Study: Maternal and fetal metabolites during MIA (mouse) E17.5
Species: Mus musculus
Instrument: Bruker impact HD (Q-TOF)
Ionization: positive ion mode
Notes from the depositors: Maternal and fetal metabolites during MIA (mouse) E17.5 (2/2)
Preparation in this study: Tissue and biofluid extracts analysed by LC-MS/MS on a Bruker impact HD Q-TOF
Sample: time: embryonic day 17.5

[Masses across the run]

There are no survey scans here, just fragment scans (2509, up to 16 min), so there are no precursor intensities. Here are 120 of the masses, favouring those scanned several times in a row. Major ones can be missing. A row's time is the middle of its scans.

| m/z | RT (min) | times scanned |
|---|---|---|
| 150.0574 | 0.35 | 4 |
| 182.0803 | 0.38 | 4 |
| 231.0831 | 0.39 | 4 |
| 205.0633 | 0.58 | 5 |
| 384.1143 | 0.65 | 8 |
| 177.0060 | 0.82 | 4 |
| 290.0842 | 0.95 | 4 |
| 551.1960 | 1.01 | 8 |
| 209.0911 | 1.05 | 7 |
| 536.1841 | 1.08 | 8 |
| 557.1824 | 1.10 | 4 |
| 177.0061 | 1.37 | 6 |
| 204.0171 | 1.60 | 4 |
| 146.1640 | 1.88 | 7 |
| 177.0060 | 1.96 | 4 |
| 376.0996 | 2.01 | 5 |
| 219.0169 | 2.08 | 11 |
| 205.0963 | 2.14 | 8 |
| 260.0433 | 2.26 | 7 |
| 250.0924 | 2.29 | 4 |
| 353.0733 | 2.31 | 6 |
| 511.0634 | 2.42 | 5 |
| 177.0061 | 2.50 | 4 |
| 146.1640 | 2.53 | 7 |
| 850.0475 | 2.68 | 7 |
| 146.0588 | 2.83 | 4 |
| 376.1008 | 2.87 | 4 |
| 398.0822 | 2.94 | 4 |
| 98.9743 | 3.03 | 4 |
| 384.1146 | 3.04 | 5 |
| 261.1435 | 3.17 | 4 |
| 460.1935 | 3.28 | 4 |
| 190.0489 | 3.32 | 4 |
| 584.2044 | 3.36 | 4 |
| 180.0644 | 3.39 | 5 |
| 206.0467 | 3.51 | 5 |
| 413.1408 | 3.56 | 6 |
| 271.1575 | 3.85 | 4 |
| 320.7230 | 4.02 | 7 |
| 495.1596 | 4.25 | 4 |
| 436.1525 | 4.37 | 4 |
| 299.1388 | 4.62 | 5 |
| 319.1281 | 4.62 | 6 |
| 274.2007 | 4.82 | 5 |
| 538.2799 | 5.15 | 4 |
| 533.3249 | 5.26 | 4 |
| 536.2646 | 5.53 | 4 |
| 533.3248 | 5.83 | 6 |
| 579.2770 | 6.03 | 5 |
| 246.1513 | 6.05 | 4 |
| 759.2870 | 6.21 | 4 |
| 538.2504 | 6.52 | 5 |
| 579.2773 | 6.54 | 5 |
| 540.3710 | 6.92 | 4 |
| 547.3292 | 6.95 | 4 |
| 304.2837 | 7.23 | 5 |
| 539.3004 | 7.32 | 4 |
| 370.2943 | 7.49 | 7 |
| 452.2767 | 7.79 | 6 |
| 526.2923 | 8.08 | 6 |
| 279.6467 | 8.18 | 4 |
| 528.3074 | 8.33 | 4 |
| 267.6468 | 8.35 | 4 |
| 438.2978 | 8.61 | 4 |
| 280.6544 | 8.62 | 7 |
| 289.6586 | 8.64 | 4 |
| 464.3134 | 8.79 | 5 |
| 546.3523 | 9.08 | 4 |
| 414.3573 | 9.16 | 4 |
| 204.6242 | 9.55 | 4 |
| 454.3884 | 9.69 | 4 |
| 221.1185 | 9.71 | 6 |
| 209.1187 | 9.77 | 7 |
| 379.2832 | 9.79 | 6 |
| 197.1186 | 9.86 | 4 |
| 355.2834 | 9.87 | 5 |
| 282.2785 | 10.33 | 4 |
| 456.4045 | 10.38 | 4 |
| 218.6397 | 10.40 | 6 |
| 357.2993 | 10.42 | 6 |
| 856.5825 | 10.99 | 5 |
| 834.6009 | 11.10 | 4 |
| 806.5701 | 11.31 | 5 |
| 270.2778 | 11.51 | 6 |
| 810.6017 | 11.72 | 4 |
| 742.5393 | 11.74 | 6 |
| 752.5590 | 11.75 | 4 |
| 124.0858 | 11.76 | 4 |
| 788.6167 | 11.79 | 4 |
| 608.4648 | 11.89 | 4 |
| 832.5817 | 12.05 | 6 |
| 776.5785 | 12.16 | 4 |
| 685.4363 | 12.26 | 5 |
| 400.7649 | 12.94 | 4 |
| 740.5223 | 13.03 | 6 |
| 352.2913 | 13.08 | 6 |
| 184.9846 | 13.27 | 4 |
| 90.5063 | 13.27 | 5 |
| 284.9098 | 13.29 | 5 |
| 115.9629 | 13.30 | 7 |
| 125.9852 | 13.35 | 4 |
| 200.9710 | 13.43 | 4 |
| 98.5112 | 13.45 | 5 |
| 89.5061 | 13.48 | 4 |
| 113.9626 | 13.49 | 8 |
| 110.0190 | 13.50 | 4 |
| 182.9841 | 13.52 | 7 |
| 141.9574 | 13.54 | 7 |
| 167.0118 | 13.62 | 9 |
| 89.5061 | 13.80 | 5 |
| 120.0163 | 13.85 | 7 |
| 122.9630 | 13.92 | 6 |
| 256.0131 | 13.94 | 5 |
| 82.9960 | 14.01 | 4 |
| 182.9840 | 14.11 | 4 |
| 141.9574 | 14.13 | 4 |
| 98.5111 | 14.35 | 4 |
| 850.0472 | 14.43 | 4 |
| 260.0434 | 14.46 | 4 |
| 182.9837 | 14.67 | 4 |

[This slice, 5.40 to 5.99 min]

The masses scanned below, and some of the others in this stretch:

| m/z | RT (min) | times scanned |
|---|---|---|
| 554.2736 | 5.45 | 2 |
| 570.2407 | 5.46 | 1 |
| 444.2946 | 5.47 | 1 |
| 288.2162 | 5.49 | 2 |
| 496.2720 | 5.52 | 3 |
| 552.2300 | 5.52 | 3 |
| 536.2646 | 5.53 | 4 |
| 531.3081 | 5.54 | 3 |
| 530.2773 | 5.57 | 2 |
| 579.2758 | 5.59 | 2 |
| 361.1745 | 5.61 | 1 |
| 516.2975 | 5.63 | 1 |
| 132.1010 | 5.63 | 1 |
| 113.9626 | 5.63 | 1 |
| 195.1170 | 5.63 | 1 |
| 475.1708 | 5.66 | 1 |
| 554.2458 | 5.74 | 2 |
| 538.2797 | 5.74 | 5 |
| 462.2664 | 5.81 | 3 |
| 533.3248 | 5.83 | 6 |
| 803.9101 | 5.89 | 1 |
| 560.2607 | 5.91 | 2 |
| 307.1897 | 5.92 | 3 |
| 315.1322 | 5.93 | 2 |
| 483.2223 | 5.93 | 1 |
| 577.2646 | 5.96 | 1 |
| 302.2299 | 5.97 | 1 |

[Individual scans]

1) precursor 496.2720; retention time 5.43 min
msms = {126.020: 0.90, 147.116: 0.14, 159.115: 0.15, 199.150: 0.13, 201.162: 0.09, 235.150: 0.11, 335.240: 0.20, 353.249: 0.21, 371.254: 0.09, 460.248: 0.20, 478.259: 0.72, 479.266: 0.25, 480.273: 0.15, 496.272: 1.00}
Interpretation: Ion C26H42NO6S+, likely [M+H]+ of C26H41NO6S; structure open. (p = 0.86). Likely class: Steroids and steroid derivatives.
Fragment ions:
- 496.272 C26H42NO6S+ precursor
- 479.266 C26H41NO5S+•
- 478.259 C26H40NO5S+ (H2O lost)
- 460.248 C26H38NO4S+ (2 H2O lost)
- 353.249 C21H37O2S+
- 235.150 C15H23S+
- 199.150 C12H23S+
- 159.115 C12H15+
- 147.116 C11H15+
Chance of each structure for C26H41NO6S [M+H]+:
- CC(CCC(=O)NCCS(=O)(=O)O)C1CCC2C3CCC4CC(=O)CCC4(C)C3=CC(O)C12C (in silico), p=0.10
- CC(CCC(=O)NCCS(=O)(=O)O)C1CCC2C3C(=O)C=C4CC(O)CCC4(C)C3CCC12C (in silico), p=0.04
- CC(CCC(=O)NCCS(=O)(=O)O)C1CCC2C3=C(C(=O)CC21C)C1(C)CCC(O)CC1CC3 (in silico), p=0.04
- none of these, p=0.82

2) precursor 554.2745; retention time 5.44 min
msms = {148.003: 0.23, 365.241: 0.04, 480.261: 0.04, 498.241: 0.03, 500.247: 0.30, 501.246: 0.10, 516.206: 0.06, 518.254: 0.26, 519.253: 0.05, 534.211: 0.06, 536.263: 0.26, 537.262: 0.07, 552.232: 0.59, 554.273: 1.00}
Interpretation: Ion C26H45NNaO8S+, likely [M+Na]+ of C26H45NO8S; structure open.

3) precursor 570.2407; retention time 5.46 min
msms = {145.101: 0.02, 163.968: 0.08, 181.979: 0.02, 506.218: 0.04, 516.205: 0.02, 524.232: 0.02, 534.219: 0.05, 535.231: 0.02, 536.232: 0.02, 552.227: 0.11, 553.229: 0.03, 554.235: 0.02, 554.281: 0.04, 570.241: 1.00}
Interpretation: Losses from the precursor: H2O to 552.227, 2 H2O to 534.219, CH2O2 to 524.232. Fragments with one fitting formula: 145.101 C11H13+.

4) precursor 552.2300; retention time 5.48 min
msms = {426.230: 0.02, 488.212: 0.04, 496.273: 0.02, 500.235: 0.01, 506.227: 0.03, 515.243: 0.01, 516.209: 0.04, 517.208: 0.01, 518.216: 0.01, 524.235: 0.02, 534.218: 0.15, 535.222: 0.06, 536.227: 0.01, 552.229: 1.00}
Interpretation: Losses from the precursor: H2O to 534.218, CO to 524.235, 2 H2O to 516.209, CH2O2 + H2O to 488.212.

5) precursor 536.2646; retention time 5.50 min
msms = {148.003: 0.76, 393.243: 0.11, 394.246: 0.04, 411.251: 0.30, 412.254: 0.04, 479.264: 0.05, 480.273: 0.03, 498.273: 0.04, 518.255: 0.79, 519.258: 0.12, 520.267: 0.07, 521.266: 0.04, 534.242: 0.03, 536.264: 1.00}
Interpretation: Ion formula C26H43NNaO7S+; adduct and structure open. (p = 0.99).
Fragment ions:
- 536.264 C26H43NNaO7S+ precursor
- 411.251 C21H40NaO4S+

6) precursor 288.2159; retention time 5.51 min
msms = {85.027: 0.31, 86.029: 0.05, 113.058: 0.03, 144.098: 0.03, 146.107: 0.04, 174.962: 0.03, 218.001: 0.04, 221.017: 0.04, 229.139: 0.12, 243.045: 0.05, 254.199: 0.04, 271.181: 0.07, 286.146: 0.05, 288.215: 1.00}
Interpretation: Ion formula C15H30NO4+; adduct and structure open.

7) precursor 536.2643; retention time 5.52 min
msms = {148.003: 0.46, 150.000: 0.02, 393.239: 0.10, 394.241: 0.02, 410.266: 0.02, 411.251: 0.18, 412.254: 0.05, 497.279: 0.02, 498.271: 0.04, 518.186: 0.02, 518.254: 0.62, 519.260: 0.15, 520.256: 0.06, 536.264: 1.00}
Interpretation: Ion formula C26H43NNaO7S+; adduct and structure open. (p = 0.99).
Fragment ions:
- 536.264 C26H43NNaO7S+ precursor
- 518.254 C26H41NNaO6S+ (H2O lost)
- 411.251 C21H40NaO4S+

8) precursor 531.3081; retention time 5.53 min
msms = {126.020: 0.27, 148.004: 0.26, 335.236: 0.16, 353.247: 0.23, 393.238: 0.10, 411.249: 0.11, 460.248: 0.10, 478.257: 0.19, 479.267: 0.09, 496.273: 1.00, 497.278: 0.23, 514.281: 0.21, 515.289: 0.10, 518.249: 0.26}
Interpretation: Ion C26H47N2O7S+, likely [M+NH4]+ of C26H43NO7S; structure open. (p = 0.74). Likely class: Steroids and steroid derivatives.
Fragment ions:
- 514.281 C26H44NO7S+ (NH3 lost)
- 496.273 C26H42NO6S+ (H2O + NH3 lost)
- 460.248 C26H38NO4S+
Chance of each structure for C26H43NO7S [M+NH4]+:
- 7-oxo-taurodeoxycholate, CC(CCC(=O)NCCS(=O)(=O)O)C1CCC2C3C(=O)CC4CC(O)CCC4(C)C3CC(O)C12C, p=0.12
- CC(CCC(=O)NCCS(=O)(=O)O)C1CCC2C3C(O)C(=O)C4CC(O)CCC4(C)C3CCC12C (in silico), p=0.07
- none of these, p=0.81

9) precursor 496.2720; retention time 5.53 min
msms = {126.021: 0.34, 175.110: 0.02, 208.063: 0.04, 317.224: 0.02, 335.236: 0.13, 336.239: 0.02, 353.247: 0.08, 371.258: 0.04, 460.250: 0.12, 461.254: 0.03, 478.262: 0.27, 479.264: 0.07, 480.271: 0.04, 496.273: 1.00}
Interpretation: Comes out with scan 8, and the two masses fit one molecule, C26H43NO7S, as [M+NH4]+ there and [M+H-H2O]+ here. That would make the ion C26H42NO6S+.
Fragment ions:
- 496.273 C26H42NO6S+ precursor
- 478.262 C26H40NO5S+ (H2O lost)
- 460.250 C26H38NO4S+ (2 H2O lost)
- 335.236 C24H31O+
- 317.224 C24H29+
- 208.063 C7H14NO4S+
- 126.021 C2H8NO3S+

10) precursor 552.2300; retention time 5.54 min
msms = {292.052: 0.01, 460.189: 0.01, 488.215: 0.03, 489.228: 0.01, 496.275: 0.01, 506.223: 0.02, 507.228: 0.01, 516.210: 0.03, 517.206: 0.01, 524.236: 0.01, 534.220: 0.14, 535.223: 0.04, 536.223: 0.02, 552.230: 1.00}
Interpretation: Losses from the precursor: CH2O2 to 506.223. Ranked ion formulas (unconfirmed): C27H33F3N3O6+ 0.26.

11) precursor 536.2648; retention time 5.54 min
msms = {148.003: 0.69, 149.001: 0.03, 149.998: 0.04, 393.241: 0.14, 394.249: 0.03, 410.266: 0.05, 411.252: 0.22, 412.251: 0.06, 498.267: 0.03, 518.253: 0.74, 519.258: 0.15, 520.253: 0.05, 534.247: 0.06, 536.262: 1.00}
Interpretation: Elutes with scan 8, and the two masses fit one molecule, C26H43NO7S, as [M+NH4]+ there and [M+Na]+ here. Tentatively CC(CCC(=O)NCCS(=O)(=O)O)C1CCC2C3C(O)CC4CC(O)CCC4(C)C3CC(=O)C12C or a related isomer (C26H43NO7S, [M+Na]+). (p = 0.62). Likely class: Steroids and steroid derivatives.
Fragment ions:
- 536.262 C26H43NNaO7S+ precursor
- 518.253 C26H41NNaO6S+ (H2O lost)
- 412.251 C22H38NO4S+
- 411.252 C21H40NaO4S+
- 393.241 C21H38NaO3S+
- 149.998 C5H5NNaOS+
- 149.001 C6H6NaOS+
- 148.003 C2H7NNaO3S+

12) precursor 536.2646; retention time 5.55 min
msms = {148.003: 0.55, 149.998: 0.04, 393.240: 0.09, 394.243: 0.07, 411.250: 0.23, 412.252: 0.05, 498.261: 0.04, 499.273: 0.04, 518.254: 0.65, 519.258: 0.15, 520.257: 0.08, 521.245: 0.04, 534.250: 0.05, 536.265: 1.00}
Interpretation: Appears at about the same time as scan 8, and the two masses fit one molecule, C26H43NO7S, as [M+NH4]+ there and [M+Na]+ here. Tentatively CC(CCC(=O)NCCS(=O)(=O)O)C1CCC2C3C(O)CC4CC(O)CCC4(C)C3CC(=O)C12C or a related isomer (C26H43NO7S, [M+Na]+). (p = 0.61). Likely class: Steroids and steroid derivatives.
Fragment ions:
- 536.265 C26H43NNaO7S+ precursor
- 518.254 C26H41NNaO6S+ (H2O lost)
- 393.240 C21H38NaO3S+
- 149.998 C5H5NNaOS+

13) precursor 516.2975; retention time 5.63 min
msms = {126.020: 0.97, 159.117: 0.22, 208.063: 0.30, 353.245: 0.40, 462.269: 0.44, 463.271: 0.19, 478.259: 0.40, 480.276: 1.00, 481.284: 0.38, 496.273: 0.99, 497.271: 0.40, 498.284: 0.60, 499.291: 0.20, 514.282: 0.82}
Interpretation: Likely taurohyocholic acid, CC(CCC(=O)NCCS(=O)(=O)O)C1CCC2C3C(O)C(O)C4CC(O)CCC4(C)C3CCC12C or a close isomer (C26H45NO7S, [M+H]+). (p = 0.77).
Fragment ions:
- 499.291 C26H45NO6S+•
- 498.284 C26H44NO6S+ (H2O lost)
- 481.284 C26H43NO5S+•
- 480.276 C26H42NO5S+ (2 H2O lost)
- 353.245 C24H33O2+
- 208.063 C7H14NO4S+
- 159.117 C12H15+
- 126.020 C2H8NO3S+
Chance of each structure for C26H45NO7S [M+H]+:
- taurohyocholic acid, CC(CCC(=O)NCCS(=O)(=O)O)C1CCC2C3C(O)C(O)C4CC(O)CCC4(C)C3CCC12C, p=0.15
- CC(CCC(=O)NCCS(=O)(=O)O)C1CCC2C3CC(O)C4CC(O)CCC4(C)C3CC(O)C12C, p=0.05
- CC(CCC(=O)NCCS(=O)(=O)O)C1CCC2C3(O)CCC4CC(O)CCC4(C)C3CC(O)C12C, p=0.03
- none of these, p=0.77

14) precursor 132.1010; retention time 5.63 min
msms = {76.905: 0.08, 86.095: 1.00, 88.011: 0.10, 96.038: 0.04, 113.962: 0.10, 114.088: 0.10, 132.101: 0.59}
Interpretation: Ion C6H14NO2+, likely [M+H]+ of C6H13NO2; structure open. A better scan would help confirm this. (p = 0.71).
Fragment ions:
- 132.101 C6H14NO2+ precursor
- 86.095 C5H12N+ (CH2O2 lost)
Chance of each structure for C6H13NO2 [M+H]+:
- Leucine, CC(C)CC(N)C(=O)O, p=0.40
- Isoleucine, CCC(C)C(N)C(=O)O, p=0.05
- none of these, p=0.55

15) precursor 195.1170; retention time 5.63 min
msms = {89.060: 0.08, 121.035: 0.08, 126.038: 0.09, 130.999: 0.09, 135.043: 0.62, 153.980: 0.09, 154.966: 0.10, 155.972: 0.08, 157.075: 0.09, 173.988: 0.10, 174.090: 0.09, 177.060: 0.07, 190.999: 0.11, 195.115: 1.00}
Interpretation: Fragments with one fitting formula: 89.060 C4H9O2+.

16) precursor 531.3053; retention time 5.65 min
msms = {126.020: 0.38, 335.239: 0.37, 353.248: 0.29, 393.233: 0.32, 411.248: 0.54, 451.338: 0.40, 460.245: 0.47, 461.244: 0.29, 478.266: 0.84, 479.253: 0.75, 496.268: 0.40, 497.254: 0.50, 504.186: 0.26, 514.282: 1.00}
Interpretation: Comes out with scan 11, and together they fit one molecule, C26H43NO7S, as [M+Na]+ there and [M+NH4]+ here. Going by this scan only: Losses from the precursor: H2O + NH3 to 496.268, HPO3 to 451.338.

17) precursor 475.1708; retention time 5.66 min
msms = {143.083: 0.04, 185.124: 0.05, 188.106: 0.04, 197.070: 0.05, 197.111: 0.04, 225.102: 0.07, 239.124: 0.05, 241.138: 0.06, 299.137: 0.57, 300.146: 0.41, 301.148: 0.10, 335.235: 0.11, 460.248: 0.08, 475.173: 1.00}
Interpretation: Losses from the precursor: C6H8O6 to 299.137.

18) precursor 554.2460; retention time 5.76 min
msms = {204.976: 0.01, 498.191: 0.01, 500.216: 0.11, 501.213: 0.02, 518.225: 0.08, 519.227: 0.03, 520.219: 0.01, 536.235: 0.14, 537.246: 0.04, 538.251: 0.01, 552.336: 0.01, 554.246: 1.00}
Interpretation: Losses from the precursor: H2O to 536.235, 2 H2O to 518.225.

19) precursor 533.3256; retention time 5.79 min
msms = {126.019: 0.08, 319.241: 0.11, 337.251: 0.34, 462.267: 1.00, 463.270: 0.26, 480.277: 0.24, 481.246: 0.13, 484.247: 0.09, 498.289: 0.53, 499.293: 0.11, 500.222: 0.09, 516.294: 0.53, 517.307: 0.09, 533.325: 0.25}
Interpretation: Likely Taurocholic acid, CC(CCC(=O)NCCS(=O)(=O)O)C1CCC2C3C(O)CC4CC(O)CCC4(C)C3CC(O)C12C or a close isomer (C26H45NO7S, [M+NH4]+). (p = 0.82). Likely class: Steroids and steroid derivatives.
Fragment ions:
- 533.325 C26H49N2O7S+ precursor
- 516.294 C26H46NO7S+ (NH3 lost)
- 480.277 C26H42NO5S+ (2 H2O + NH3 lost)
- 462.267 C26H40NO4S+
Chance of each structure for C26H45NO7S [M+NH4]+:
- Taurocholic acid, CC(CCC(=O)NCCS(=O)(=O)O)C1CCC2C3C(O)CC4CC(O)CCC4(C)C3CC(O)C12C, p=0.31
- CC(CCC(=O)NCCS(=O)(=O)O)C1CCC2C3(O)CCC4CC(O)CCC4(C)C3CC(O)C12C, p=0.09
- CC(CCC(=O)NCCS(=O)(=O)O)C1CCC2C3C(O)CC4CC(O)CCC4(C)C3(O)CCC12C, p=0.05
- CC1CC(O)CC2CC(O)C3C(CC(O)C4(C)C(C(C)CCC(=O)NCCS(=O)(=O)O)CCC34)C12, p=0.05
- CC(CCC(=O)NCCS(=O)(=O)O)C1C(O)CC2C3C(O)CC4CC(O)CCC4(C)C3CCC21C, p=0.04
- none of these, p=0.46

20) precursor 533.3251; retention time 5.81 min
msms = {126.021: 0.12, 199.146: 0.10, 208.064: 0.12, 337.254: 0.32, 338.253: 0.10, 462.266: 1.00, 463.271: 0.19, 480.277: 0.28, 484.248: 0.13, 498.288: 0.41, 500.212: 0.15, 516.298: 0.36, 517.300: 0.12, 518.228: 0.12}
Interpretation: Likely Taurocholic acid, CC(CCC(=O)NCCS(=O)(=O)O)C1CCC2C3C(O)CC4CC(O)CCC4(C)C3CC(O)C12C or a close isomer (C26H45NO7S, [M+NH4]+). (p = 0.81).
Fragment ions:
- 516.298 C26H46NO7S+ (NH3 lost)
- 498.288 C26H44NO6S+ (H2O + NH3 lost)
- 480.277 C26H42NO5S+ (2 H2O + NH3 lost)
- 462.266 C26H40NO4S+
- 338.253 C16H36NO6+
- 337.254 C21H37OS+
- 199.146 C15H19+
- 126.021 C2H8NO3S+
Chance of each structure for C26H45NO7S [M+NH4]+:
- Taurocholic acid, CC(CCC(=O)NCCS(=O)(=O)O)C1CCC2C3C(O)CC4CC(O)CCC4(C)C3CC(O)C12C, p=0.31
- CC(CCC(=O)NCCS(=O)(=O)O)C1CCC2C3(O)CCC4CC(O)CCC4(C)C3CC(O)C12C, p=0.09
- CC(CCC(=O)NCCS(=O)(=O)O)C1CCC2C3C(O)CC4CC(O)CCC4(C)C3(O)CCC12C, p=0.05
- CC1CC(O)CC2CC(O)C3C(CC(O)C4(C)C(C(C)CCC(=O)NCCS(=O)(=O)O)CCC34)C12, p=0.05
- CC(CCC(=O)NCCS(=O)(=O)O)C1C(O)CC2C3C(O)CC4CC(O)CCC4(C)C3CCC21C, p=0.04
- none of these, p=0.46

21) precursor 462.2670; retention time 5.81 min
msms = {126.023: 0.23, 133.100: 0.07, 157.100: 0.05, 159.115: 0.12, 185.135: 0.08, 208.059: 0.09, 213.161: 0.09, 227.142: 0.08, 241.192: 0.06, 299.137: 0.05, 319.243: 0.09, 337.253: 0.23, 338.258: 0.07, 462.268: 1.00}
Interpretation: Fragments with one fitting formula: 159.115 C12H15+, 157.100 C12H13+, 133.100 C10H13+.

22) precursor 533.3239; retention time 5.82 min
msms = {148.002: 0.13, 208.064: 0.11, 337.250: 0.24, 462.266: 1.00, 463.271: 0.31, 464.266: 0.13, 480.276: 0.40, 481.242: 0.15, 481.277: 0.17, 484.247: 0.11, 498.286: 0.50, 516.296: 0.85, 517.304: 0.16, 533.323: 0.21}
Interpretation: Likely Taurocholic acid, CC(CCC(=O)NCCS(=O)(=O)O)C1CCC2C3C(O)CC4CC(O)CCC4(C)C3CC(O)C12C or a close isomer (C26H45NO7S, [M+NH4]+). (p = 0.82).
Fragment ions:
- 533.323 C26H49N2O7S+ precursor
- 517.304 C26H47NO7S+•
- 516.296 C26H46NO7S+ (NH3 lost)
- 498.286 C26H44NO6S+ (H2O + NH3 lost)
- 480.276 C26H42NO5S+ (2 H2O + NH3 lost)
- 464.266 C22H42NO7S+ (C4H7N lost)
- 462.266 C26H40NO4S+
Chance of each structure for C26H45NO7S [M+NH4]+:
- Taurocholic acid, CC(CCC(=O)NCCS(=O)(=O)O)C1CCC2C3C(O)CC4CC(O)CCC4(C)C3CC(O)C12C, p=0.31
- CC(CCC(=O)NCCS(=O)(=O)O)C1CCC2C3(O)CCC4CC(O)CCC4(C)C3CC(O)C12C, p=0.09
- CC(CCC(=O)NCCS(=O)(=O)O)C1CCC2C3C(O)CC4CC(O)CCC4(C)C3(O)CCC12C, p=0.05
- CC1CC(O)CC2CC(O)C3C(CC(O)C4(C)C(C(C)CCC(=O)NCCS(=O)(=O)O)CCC34)C12, p=0.05
- CC(CCC(=O)NCCS(=O)(=O)O)C1C(O)CC2C3C(O)CC4CC(O)CCC4(C)C3CCC21C, p=0.04
- none of these, p=0.46

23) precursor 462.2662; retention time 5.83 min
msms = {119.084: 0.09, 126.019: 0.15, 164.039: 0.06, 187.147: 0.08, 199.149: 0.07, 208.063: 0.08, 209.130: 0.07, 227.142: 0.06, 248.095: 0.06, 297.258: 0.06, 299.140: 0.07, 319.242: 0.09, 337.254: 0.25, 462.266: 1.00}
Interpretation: Tentative composition C26H40NO4S+. (p = 0.81).
Fragment ions:
- 462.266 C26H40NO4S+ precursor
- 337.254 C21H37OS+
- 319.242 C24H31+
- 248.095 C10H18NO4S+
- 227.142 C16H19O+
- 208.063 C7H14NO4S+
- 187.147 C14H19+
- 119.084 C9H11+

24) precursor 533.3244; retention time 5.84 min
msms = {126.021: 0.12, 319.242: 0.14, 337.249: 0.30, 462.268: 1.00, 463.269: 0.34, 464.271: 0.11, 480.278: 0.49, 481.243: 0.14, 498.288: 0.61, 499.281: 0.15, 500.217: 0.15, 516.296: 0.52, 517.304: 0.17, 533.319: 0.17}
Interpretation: Ion formula C26H49N2O7S+; adduct and structure open. (p = 1.00).
Fragment ions:
- 533.319 C26H49N2O7S+ precursor
- 517.304 C26H47NO7S+•
- 516.296 C26H46NO7S+ (NH3 lost)
- 499.281 C25H43N2O6S+
- 498.288 C26H44NO6S+ (H2O + NH3 lost)
- 480.278 C26H42NO5S+ (2 H2O + NH3 lost)
- 319.242 C21H35S+
- 126.021 C2H8NO3S+

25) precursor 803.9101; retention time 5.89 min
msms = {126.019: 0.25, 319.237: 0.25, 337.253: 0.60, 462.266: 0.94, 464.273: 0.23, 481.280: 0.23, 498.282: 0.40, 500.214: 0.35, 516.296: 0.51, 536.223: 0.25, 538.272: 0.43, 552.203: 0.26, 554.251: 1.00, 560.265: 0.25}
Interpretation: Fragments with one fitting formula: 126.019 C5H4NO3+.

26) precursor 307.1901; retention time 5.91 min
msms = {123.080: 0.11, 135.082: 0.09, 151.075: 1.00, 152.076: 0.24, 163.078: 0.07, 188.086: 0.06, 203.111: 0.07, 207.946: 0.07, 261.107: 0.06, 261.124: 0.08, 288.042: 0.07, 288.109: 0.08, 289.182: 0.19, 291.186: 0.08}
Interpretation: Ion C18H27O4+, likely [M+H]+ of C18H26O4; structure open. (p = 0.73).
Fragment ions:
- 151.075 C9H11O2+
- 123.080 C8H11O+
Chance of each structure for C18H26O4 [M+H]+:
- 5'-Carboxy-gamma-chromanol, Cc1c(O)cc2c(c1C)OC(C)(CCCC(C)C(=O)O)CC2, p=0.32
- none of these, p=0.68

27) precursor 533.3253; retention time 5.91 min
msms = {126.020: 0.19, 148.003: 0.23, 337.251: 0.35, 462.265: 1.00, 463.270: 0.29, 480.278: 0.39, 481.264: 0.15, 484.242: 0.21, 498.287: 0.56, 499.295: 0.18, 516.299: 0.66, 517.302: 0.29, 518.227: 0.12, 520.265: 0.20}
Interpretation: Likely Taurocholic acid, CC(CCC(=O)NCCS(=O)(=O)O)C1CCC2C3C(O)CC4CC(O)CCC4(C)C3CC(O)C12C or a close isomer (C26H45NO7S, [M+NH4]+). (p = 0.78).
Fragment ions:
- 499.295 C26H45NO6S+•
- 498.287 C26H44NO6S+ (H2O + NH3 lost)
- 462.265 C26H40NO4S+
Chance of each structure for C26H45NO7S [M+NH4]+:
- Taurocholic acid, CC(CCC(=O)NCCS(=O)(=O)O)C1CCC2C3C(O)CC4CC(O)CCC4(C)C3CC(O)C12C, p=0.30
- CC(CCC(=O)NCCS(=O)(=O)O)C1CCC2C3(O)CCC4CC(O)CCC4(C)C3CC(O)C12C, p=0.09
- CC(CCC(=O)NCCS(=O)(=O)O)C1CCC2C3C(O)CC4CC(O)CCC4(C)C3(O)CCC12C, p=0.05
- CC1CC(O)CC2CC(O)C3C(CC(O)C4(C)C(C(C)CCC(=O)NCCS(=O)(=O)O)CCC34)C12, p=0.05
- CC(CCC(=O)NCCS(=O)(=O)O)C1C(O)CC2C3C(O)CC4CC(O)CCC4(C)C3CCC21C, p=0.04
- none of these, p=0.47

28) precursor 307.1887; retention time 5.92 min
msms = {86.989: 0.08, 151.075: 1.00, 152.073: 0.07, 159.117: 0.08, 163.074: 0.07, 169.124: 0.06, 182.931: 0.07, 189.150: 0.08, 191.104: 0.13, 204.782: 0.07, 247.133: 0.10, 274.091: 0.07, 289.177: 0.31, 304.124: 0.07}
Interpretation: Tentative composition C18H27O4+. (p = 0.56).
Fragment ions:
- 163.074 C10H11O2+
- 151.075 C9H11O2+
Chance of each structure for C18H26O4 [M+H]+:
- 5'-Carboxy-gamma-chromanol, Cc1c(O)cc2c(c1C)OC(C)(CCCC(C)C(=O)O)CC2, p=0.40
- none of these, p=0.60

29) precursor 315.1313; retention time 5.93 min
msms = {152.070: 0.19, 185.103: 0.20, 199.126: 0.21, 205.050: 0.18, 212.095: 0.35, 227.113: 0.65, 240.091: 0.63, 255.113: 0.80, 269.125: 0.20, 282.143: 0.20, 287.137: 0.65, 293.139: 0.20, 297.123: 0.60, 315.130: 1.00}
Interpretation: Losses from the precursor: CH2O2 to 269.125.

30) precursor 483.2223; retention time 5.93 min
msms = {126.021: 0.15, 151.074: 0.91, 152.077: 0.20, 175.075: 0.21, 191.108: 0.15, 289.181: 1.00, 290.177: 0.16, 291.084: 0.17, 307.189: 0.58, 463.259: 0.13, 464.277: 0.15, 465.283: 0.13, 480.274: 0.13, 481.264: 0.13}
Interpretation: Losses from the precursor: C6H8O6 to 307.189.

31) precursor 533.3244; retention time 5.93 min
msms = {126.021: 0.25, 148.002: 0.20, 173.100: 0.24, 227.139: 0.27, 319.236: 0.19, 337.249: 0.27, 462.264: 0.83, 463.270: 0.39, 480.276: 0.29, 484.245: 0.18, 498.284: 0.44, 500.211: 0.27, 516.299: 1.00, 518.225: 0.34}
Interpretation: Tentatively Taurocholic acid, CC(CCC(=O)NCCS(=O)(=O)O)C1CCC2C3C(O)CC4CC(O)CCC4(C)C3CC(O)C12C or a related isomer (C26H45NO7S, [M+NH4]+). (p = 0.58).
Fragment ions:
- 516.299 C26H46NO7S+ (NH3 lost)
- 498.284 C26H44NO6S+ (H2O + NH3 lost)
- 480.276 C26H42NO5S+ (2 H2O + NH3 lost)
- 462.264 C26H40NO4S+
- 337.249 C16H37N2O3S+
- 319.236 C19H31N2O2+
- 126.021 C2H8NO3S+

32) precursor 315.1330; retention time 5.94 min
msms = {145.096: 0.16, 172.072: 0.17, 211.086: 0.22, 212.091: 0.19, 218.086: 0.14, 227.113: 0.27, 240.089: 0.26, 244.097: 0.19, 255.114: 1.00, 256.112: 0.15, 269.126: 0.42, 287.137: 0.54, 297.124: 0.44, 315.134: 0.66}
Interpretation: Losses from the precursor: CO to 287.137, CH2O2 to 269.126. Fragments with one fitting formula: 145.096 C6H13N2O2+.

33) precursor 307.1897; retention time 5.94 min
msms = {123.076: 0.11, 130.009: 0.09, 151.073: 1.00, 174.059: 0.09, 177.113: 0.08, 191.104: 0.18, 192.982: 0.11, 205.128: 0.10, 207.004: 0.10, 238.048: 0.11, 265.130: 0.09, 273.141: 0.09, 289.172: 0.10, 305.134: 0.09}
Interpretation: Tentative composition C18H27O4+. Some main peaks are unassigned, so the spectrum may be mixed.

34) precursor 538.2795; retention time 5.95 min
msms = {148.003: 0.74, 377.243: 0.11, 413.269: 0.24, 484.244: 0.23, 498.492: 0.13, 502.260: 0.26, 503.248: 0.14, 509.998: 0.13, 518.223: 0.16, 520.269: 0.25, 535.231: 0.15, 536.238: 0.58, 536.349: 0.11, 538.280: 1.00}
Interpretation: Tentatively Taurocholic acid, CC(CCC(=O)NCCS(=O)(=O)O)C1CCC2C3C(O)CC4CC(O)CCC4(C)C3CC(O)C12C or a related isomer (C26H45NO7S, [M+Na]+). (p = 0.58).
Fragment ions:
- 538.280 C26H45NNaO7S+ precursor
- 520.269 C26H43NNaO6S+ (H2O lost)
- 148.003 C2H7NNaO3S+

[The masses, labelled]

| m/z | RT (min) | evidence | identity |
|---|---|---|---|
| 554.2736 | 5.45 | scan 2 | probably C26H45NO8S [M+Na]+ |
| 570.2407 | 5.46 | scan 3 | no label |
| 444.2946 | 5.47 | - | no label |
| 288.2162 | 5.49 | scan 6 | probably C15H30NO4+ |
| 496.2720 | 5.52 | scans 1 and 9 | probably C26H41NO6S [M+H]+ |
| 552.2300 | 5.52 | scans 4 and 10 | no label |
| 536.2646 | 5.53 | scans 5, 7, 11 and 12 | tentatively CC(CCC(=O)NCCS(=O)(=O)O)C1CCC2C3C(O)CC4CC(O)CCC4(C)C3CC(=O)C12C or an isomer, C26H43NO7S [M+Na]+ |
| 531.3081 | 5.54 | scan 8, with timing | probably [M+NH4]+ of the molecule that gives 536.2646 (C26H43NO7S) |
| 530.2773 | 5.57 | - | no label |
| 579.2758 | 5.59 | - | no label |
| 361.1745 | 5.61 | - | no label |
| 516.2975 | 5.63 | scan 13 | likely taurohyocholic acid or an isomer, C26H45NO7S [M+H]+ |
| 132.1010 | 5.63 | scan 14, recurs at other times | probably C6H13NO2 [M+H]+ (perhaps background, or a peak's tail) |
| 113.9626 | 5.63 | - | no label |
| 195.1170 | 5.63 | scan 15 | no label |
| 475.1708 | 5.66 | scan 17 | no label |
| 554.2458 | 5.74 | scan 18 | no label |
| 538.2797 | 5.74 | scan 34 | tentatively Taurocholic acid or an isomer, C26H45NO7S [M+Na]+ |
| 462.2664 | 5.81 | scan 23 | tentatively C26H40NO4S+ |
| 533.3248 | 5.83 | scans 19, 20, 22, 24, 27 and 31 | likely Taurocholic acid or an isomer, C26H45NO7S [M+NH4]+ |
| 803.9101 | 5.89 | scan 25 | no label |
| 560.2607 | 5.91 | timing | probably [M+2Na-H]+ of the molecule that gives 533.3248 (likely Taurocholic acid or an isomer) |
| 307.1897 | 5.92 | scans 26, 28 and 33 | probably C18H26O4 [M+H]+ |
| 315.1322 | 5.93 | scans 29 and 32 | no label |
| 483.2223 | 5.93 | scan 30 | no label |
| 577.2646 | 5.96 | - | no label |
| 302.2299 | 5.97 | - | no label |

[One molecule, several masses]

- At 5.53 min, 2 masses probably come from one molecule, tentatively CC(CCC(=O)NCCS(=O)(=O)O)C1CCC2C3C(O)CC4CC(O)CCC4(C)C3CC(=O)C12C or an isomer (C26H43NO7S): 536.2646 [M+Na]+ and 531.3081 [M+NH4]+.
- At 5.83 min, 2 masses probably come from one molecule, likely Taurocholic acid or an isomer (C26H45NO7S): 533.3248 [M+NH4]+ and 560.2607 [M+2Na-H]+.